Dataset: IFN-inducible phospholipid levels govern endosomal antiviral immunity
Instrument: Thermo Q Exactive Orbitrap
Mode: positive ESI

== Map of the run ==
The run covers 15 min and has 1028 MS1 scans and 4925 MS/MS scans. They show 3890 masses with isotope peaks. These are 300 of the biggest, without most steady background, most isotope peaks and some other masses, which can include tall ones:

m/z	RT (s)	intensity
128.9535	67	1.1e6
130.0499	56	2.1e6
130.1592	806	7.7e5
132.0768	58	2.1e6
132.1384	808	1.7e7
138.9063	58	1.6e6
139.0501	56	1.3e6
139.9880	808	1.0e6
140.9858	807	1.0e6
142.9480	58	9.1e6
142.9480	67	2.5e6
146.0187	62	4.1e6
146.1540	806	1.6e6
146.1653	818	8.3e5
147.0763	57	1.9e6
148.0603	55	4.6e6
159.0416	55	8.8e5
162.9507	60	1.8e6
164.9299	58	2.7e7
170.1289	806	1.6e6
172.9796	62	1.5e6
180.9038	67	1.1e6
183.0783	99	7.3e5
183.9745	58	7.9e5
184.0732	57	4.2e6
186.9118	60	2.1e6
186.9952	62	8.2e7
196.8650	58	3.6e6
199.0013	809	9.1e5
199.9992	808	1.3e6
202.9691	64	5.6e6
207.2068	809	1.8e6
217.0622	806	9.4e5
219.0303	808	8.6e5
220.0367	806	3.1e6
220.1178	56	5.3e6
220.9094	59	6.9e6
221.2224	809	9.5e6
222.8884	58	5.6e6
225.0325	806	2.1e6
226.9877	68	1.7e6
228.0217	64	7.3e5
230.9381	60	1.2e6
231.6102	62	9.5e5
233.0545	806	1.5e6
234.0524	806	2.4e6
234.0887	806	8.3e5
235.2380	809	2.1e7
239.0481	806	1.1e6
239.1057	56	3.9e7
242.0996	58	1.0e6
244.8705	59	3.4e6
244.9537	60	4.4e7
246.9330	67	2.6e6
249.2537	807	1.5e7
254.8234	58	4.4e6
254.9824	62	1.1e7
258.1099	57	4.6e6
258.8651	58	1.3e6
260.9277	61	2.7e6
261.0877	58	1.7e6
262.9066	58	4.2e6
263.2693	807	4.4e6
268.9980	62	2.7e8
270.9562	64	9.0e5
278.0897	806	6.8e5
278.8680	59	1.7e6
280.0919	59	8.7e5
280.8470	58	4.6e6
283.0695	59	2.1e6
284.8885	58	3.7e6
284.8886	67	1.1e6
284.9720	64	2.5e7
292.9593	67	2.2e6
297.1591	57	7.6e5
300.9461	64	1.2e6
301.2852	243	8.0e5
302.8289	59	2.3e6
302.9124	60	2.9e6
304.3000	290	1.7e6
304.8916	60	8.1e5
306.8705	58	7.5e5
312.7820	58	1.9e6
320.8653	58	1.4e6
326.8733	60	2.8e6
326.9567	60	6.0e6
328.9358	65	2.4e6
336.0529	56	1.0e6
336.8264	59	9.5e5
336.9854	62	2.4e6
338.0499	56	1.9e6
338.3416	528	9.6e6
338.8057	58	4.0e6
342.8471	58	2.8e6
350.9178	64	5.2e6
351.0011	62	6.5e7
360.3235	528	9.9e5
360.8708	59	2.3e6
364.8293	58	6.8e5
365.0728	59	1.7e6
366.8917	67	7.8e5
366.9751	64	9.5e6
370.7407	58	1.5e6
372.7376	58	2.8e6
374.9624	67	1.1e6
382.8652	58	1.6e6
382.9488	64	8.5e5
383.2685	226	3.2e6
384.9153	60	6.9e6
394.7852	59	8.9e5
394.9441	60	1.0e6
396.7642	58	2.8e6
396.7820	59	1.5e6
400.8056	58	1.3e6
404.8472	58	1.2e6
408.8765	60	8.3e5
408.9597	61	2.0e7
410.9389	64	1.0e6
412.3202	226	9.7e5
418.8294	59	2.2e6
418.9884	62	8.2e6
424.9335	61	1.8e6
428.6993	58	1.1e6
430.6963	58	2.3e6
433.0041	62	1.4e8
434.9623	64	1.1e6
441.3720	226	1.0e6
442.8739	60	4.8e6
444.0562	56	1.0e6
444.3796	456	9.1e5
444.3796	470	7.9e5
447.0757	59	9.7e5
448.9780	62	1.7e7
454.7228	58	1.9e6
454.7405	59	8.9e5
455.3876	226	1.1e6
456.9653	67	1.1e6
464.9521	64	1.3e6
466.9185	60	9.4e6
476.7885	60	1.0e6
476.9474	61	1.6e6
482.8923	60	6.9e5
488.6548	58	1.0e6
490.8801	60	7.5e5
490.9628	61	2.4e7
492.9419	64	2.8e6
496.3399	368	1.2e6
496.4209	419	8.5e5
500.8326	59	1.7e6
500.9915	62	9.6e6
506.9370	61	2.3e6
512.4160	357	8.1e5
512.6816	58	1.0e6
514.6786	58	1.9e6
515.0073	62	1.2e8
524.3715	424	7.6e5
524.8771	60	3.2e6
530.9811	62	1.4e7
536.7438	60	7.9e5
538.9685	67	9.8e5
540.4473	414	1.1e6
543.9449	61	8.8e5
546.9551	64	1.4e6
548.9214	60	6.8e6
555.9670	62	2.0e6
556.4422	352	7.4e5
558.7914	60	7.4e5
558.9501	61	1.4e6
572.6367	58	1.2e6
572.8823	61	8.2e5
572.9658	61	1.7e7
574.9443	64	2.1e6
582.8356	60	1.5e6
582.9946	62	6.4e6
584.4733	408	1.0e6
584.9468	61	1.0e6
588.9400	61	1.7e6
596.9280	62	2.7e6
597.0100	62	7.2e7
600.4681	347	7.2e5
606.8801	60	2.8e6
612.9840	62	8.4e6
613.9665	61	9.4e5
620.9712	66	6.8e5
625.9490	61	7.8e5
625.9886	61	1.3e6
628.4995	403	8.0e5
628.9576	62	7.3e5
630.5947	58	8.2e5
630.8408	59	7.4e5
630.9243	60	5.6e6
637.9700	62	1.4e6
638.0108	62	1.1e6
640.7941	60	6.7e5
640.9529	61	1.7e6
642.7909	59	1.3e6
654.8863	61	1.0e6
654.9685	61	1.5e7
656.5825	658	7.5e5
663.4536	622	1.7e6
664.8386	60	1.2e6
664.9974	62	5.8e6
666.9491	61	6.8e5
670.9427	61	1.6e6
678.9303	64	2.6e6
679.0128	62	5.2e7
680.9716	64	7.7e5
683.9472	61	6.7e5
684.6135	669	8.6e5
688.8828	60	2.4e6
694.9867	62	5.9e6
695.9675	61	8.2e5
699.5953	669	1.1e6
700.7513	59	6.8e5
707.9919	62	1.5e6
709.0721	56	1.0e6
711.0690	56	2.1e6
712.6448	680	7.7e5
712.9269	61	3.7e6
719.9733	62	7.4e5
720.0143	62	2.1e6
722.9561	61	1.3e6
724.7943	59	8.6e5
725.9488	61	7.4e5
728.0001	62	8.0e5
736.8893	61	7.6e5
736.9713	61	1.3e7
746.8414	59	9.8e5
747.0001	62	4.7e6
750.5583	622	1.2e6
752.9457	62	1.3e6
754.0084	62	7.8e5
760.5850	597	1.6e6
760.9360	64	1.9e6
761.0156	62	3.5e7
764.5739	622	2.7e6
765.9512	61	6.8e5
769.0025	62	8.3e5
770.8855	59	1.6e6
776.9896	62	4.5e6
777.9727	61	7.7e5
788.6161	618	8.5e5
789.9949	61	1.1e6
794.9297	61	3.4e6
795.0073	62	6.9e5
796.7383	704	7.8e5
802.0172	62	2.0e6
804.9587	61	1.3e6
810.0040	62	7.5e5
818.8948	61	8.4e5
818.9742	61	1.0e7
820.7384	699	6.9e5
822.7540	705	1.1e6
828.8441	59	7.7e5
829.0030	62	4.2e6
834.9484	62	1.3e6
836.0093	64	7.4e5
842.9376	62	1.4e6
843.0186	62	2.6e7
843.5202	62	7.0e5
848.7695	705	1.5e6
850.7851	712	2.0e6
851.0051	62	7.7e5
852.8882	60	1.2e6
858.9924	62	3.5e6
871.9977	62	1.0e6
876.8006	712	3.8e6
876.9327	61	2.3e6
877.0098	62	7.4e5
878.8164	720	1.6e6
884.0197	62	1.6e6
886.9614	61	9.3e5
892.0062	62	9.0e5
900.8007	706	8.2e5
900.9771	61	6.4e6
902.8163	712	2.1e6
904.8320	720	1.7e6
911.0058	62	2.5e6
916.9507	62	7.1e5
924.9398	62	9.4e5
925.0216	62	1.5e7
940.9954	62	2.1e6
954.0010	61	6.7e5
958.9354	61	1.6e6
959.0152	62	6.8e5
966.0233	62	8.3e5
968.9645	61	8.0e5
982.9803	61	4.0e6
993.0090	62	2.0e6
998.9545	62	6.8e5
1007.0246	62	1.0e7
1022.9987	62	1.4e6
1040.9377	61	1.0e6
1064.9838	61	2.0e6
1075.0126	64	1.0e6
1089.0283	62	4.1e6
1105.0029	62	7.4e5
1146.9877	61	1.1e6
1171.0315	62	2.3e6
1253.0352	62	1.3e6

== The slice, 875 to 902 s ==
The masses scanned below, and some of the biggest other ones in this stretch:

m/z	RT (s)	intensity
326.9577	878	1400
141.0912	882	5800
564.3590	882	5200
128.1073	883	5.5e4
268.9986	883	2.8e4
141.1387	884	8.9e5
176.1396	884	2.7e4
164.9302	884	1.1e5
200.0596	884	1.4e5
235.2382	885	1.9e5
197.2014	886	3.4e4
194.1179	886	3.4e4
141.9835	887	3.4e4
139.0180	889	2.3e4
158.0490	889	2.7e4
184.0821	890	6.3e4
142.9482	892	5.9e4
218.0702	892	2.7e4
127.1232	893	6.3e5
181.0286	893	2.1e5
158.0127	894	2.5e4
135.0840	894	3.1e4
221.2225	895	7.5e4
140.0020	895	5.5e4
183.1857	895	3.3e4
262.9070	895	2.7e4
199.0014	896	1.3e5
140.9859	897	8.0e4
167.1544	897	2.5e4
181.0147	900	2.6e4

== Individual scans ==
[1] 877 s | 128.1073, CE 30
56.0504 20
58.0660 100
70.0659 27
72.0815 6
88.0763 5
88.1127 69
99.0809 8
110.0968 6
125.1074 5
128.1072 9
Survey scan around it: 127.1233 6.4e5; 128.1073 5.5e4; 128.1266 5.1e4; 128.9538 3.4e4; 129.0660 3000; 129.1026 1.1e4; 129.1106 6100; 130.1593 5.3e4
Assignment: Likely formula C7H13NO ([M+H]+, ion C7H14NO+). The spectrum may be mixed.
Fragment ions: 128.1072: C7H14NO+ precursor | 110.0968: C7H12N+ (H2O lost) | 99.0809: C6H11O+ (CH3N lost) | 88.0763: C4H10NO+ (C3H4 lost) | 72.0815: C4H10N+ (C3H4O lost) | 70.0659: C4H8N+ (C3H6O lost) | 58.0660: C3H8N+ (C4H6O lost) | 56.0504: C3H6N+ (C4H8O lost)

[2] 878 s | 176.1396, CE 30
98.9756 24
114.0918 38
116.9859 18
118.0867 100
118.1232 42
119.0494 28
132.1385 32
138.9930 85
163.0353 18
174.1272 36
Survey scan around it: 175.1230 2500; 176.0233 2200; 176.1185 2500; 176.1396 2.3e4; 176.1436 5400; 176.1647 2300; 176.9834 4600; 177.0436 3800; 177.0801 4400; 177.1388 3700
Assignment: Fragments with one fitting formula: 132.1385 C7H18NO+, 118.1232 C6H16NO+, 118.0867 C5H12NO2+, 114.0918 C6H12NO+. Formula: undetermined. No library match.

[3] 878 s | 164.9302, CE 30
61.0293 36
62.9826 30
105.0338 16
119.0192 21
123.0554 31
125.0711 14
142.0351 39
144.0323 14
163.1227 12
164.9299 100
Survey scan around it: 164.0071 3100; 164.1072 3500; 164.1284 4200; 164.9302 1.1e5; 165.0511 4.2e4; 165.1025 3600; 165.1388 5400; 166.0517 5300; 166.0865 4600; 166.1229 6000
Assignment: Formula: undetermined. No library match.

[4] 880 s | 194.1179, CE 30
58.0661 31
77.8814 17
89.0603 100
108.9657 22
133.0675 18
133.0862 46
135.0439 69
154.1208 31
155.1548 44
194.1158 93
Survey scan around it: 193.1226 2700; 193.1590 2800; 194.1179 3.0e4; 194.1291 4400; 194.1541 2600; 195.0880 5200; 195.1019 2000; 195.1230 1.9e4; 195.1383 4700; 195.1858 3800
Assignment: Losses from the precursor: C3H9N to 135.0439. Fragments with one fitting formula: 89.0603 C4H9O2+. Formula: undetermined. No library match.

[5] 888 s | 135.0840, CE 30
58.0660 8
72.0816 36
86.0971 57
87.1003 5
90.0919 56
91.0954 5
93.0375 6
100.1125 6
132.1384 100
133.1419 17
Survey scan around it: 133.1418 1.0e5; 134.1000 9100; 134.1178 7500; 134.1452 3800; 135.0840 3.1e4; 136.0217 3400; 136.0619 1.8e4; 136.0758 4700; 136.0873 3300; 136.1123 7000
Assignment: Fragments with one fitting formula: 72.0816 C4H10N+. Formula: undetermined. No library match.

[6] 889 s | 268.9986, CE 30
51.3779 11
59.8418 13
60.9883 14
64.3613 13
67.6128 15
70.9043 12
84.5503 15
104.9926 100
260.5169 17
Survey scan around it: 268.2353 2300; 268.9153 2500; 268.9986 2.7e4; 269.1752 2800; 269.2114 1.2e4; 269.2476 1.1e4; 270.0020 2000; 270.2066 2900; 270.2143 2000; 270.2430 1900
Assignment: Reads as salt cluster ion (C6H9O6Na4+). A better scan would help confirm this. The spectrum may be mixed.

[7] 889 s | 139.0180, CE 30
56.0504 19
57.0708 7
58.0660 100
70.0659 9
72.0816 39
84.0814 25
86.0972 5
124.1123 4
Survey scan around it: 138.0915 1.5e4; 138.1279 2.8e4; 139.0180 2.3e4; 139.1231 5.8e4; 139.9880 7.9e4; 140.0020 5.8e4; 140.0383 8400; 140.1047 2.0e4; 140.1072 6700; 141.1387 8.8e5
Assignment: Formula: undetermined. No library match. The spectrum may be mixed.

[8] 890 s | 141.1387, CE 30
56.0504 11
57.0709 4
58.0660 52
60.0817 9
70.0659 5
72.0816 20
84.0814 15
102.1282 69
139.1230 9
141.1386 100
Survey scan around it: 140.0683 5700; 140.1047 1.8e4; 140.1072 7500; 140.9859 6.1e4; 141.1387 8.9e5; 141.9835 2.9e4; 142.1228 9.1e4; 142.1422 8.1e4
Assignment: Likely formula C8H16N2 ([M+H]+, ion C8H17N2+).
Fragment ions: 141.1386: C8H17N2+ precursor | 102.1282: C6H16N+ (C2HN lost) | 84.0814: C5H10N+ (C3H7N lost) | 72.0816: C4H10N+ (C4H7N lost) | 70.0659: C4H8N+ (C4H9N lost) | 60.0817: C3H10N+ (C5H7N lost) | 58.0660: C3H8N+ (C5H9N lost) | 57.0709: C4H9+ (C4H8N2 lost) | 56.0504: C3H6N+ (C5H11N lost)

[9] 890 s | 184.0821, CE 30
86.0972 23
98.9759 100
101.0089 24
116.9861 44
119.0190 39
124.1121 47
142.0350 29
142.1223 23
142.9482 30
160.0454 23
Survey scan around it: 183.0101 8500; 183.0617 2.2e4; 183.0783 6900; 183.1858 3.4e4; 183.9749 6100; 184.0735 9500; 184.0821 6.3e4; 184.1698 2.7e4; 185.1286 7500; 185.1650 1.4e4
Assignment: Formula: undetermined. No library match. The spectrum may be mixed.

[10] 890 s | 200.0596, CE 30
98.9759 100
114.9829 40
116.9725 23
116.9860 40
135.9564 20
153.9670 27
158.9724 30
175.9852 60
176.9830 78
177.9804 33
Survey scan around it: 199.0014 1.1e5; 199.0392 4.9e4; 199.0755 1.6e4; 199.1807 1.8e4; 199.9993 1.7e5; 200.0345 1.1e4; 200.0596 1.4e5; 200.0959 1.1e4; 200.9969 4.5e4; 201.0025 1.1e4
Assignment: Formula: undetermined. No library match. The spectrum may be mixed.

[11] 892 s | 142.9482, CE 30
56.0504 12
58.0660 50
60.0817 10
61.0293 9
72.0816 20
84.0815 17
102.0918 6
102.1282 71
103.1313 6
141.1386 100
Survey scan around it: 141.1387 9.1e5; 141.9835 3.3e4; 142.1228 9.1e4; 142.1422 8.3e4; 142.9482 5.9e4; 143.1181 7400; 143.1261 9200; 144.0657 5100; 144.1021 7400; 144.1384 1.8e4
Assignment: Formula: undetermined. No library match.

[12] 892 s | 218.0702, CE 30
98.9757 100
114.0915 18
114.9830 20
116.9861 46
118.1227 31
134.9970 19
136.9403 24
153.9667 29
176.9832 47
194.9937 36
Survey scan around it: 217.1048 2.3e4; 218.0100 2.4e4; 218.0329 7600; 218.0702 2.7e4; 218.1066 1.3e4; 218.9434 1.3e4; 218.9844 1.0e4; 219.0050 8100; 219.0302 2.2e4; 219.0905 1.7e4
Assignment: Fragments with one fitting formula: 114.0915 C6H12NO+. Formula: undetermined. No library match. The spectrum may be mixed.

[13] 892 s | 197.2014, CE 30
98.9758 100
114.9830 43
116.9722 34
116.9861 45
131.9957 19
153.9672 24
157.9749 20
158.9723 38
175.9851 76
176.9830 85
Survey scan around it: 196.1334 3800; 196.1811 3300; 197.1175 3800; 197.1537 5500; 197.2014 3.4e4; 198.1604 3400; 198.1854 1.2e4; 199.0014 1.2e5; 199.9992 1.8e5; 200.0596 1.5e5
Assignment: Ion formula probably C12H25N2+. This spectrum alone may not be enough to confirm it. Much of the strong signal is not assigned to this ion.

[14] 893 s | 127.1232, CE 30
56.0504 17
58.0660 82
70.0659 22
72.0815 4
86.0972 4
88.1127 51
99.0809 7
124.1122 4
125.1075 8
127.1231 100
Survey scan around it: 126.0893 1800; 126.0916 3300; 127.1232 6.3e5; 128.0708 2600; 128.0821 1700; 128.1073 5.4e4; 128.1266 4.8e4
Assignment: Likely formula C7H14N2 ([M+H]+, ion C7H15N2+).
Fragment ions: 127.1231: C7H15N2+ precursor | 88.1127: C5H14N+ (C2HN lost) | 86.0972: C5H12N+ (C2H3N lost) | 72.0815: C4H10N+ (C3H5N lost) | 70.0659: C4H8N+ (C3H7N lost) | 58.0660: C3H8N+ (C4H7N lost) | 56.0504: C3H6N+ (C4H9N lost)

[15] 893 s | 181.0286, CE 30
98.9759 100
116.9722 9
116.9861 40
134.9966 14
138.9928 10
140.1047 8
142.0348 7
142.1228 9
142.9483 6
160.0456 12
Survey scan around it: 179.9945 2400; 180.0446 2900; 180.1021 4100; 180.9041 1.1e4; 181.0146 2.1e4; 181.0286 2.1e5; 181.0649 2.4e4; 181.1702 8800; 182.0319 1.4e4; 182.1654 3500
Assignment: Reads as calcium adduct ion (CaC6H9N2O2+).

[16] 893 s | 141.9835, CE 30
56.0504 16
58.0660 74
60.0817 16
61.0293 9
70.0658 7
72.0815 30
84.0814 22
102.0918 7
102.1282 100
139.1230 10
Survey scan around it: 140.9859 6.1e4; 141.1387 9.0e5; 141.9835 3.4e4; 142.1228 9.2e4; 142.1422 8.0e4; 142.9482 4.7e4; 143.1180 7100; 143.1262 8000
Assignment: Formula: undetermined. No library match. The spectrum may be mixed.

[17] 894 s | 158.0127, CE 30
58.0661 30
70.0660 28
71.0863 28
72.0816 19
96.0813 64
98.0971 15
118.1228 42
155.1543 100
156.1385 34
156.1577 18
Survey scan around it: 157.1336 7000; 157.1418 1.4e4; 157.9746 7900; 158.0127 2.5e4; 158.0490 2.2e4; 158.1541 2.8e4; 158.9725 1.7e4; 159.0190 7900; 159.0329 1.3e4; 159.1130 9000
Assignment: Formula: undetermined. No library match. The spectrum may be mixed.

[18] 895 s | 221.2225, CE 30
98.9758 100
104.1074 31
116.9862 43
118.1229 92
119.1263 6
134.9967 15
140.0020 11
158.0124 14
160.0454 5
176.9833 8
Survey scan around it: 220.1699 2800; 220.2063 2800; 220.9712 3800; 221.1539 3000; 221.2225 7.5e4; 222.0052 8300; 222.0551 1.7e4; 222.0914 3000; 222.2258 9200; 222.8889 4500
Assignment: Fragments with one fitting formula: 118.1229 C6H16NO+, 104.1074 C5H14NO+. Formula: undetermined. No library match.

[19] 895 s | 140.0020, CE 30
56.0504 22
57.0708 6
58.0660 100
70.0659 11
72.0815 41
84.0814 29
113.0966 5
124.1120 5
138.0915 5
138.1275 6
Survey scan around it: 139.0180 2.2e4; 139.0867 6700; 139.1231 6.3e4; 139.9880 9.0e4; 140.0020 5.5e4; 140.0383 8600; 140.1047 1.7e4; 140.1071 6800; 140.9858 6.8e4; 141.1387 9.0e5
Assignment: Formula: undetermined. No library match. The spectrum may be mixed.

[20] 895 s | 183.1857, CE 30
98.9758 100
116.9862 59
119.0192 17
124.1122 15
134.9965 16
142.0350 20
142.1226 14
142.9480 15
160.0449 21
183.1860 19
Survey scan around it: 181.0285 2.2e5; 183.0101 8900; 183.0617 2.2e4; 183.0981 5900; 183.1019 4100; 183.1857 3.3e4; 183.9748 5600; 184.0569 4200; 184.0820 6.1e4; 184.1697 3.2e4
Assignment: Ion formula probably C11H23N2+. This spectrum alone may not be enough to confirm it. Much of the strong signal is not assigned to this ion. The spectrum may be mixed.

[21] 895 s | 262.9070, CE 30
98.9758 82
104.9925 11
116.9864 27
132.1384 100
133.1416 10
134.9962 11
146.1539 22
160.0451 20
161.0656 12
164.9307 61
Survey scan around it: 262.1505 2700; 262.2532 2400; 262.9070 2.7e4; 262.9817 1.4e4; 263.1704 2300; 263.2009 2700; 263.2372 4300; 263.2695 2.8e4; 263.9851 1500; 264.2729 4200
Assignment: Losses from the precursor: H3PO4 to 164.9307. Formula: undetermined. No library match. The spectrum may be mixed.

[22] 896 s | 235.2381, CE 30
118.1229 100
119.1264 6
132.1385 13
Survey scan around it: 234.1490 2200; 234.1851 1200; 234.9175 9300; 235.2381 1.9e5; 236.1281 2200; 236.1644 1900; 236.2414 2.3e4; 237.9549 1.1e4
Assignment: Possibly a dimer of the ion at 118.1229. Fragments with one fitting formula: 132.1385 C7H18NO+, 118.1229 C6H16NO+. Formula: undetermined. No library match.

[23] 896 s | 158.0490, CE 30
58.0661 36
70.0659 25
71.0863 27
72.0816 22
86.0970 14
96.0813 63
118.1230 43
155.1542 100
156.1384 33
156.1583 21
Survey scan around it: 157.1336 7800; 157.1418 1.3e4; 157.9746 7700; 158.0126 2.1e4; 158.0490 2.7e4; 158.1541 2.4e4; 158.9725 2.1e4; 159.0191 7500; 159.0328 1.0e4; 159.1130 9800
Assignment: Formula: undetermined. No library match. The spectrum may be mixed.

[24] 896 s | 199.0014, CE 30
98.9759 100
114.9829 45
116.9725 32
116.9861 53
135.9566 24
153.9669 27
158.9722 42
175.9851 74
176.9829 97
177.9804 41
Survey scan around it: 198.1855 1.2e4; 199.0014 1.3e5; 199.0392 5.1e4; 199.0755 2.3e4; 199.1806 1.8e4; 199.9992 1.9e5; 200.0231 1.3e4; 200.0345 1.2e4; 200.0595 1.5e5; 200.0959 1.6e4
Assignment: Likely inorganic or metal-containing ion.

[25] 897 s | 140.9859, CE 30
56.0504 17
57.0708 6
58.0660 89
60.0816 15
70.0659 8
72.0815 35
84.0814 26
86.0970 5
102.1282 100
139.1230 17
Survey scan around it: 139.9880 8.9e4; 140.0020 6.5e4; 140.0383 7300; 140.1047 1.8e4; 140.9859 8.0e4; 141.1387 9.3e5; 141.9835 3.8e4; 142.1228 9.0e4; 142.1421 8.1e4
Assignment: Formula: undetermined. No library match. The spectrum may be mixed.

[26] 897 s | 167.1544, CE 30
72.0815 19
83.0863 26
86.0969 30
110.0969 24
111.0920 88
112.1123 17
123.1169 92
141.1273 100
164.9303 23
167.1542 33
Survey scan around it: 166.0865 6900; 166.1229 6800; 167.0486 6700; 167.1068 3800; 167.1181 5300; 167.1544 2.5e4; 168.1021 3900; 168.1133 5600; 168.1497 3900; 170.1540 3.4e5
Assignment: Ion formula C10H19N2+; adduct and structure open. A better scan would help confirm this.
Fragment ions: 167.1542: C10H19N2+ precursor | 123.1169: C9H15+ (CH4N2 lost) | 112.1123: C7H14N+ (C3H5N lost) | 111.0920: C6H11N2+ (C4H8 lost) | 110.0969: C7H12N+ (C3H7N lost) | 86.0969: C5H12N+ (C5H7N lost) | 83.0863: C6H11+ (C4H8N2 lost) | 72.0815: C4H10N+ (C6H9N lost)

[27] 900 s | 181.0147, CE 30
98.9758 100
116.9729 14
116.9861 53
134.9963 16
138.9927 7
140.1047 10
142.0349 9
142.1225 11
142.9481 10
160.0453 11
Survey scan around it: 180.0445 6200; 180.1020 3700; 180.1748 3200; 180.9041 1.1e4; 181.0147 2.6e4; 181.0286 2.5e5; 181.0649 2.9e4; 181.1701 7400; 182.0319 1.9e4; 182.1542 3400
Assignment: Reads as calcium adduct ion (CaC5H10O3Na+). The spectrum may be mixed.

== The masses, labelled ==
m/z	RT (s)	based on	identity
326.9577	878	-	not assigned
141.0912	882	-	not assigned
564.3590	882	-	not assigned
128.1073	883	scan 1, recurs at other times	probably C7H13NO [M+H]+ (the spectrum may be mixed) (perhaps background, or a peak's tail)
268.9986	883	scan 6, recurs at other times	probably a salt cluster ion (perhaps background, or a peak's tail)
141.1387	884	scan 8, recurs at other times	probably C8H16N2 [M+H]+ (perhaps background, or a peak's tail)
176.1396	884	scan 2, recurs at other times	not assigned (perhaps background, or a peak's tail)
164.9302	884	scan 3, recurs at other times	not assigned (perhaps background, or a peak's tail)
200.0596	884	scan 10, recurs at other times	not assigned (perhaps background, or a peak's tail)
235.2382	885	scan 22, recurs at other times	not assigned (perhaps background, or a peak's tail)
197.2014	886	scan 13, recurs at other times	tentatively C12H25N2+ (the spectrum may be mixed) (perhaps background, or a peak's tail)
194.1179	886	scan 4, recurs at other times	not assigned (perhaps background, or a peak's tail)
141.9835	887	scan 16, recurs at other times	not assigned (perhaps background, or a peak's tail)
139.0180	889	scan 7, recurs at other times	not assigned (perhaps background, or a peak's tail)
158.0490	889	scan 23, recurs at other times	not assigned (perhaps background, or a peak's tail)
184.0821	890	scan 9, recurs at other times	not assigned (perhaps background, or a peak's tail)
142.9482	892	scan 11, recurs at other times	not assigned (perhaps background, or a peak's tail)
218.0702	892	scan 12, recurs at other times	not assigned (perhaps background, or a peak's tail)
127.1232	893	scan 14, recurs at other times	probably C7H14N2 [M+H]+ (perhaps background, or a peak's tail)
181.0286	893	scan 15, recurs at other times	probably a calcium adduct ion (perhaps background, or a peak's tail)
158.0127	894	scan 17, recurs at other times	not assigned (perhaps background, or a peak's tail)
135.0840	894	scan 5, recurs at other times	not assigned (perhaps background, or a peak's tail)
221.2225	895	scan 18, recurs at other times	not assigned (perhaps background, or a peak's tail)
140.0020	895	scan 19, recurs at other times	not assigned (perhaps background, or a peak's tail)
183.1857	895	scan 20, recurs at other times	tentatively C11H23N2+ (the spectrum may be mixed) (perhaps background, or a peak's tail)
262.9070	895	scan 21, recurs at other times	not assigned (perhaps background, or a peak's tail)
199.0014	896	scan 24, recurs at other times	probably an inorganic or metal-containing ion (perhaps background, or a peak's tail)
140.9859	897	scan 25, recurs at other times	not assigned (perhaps background, or a peak's tail)
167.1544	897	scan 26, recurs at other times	probably C10H19N2+ (perhaps background, or a peak's tail)
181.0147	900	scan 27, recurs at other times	probably a calcium adduct ion (perhaps background, or a peak's tail)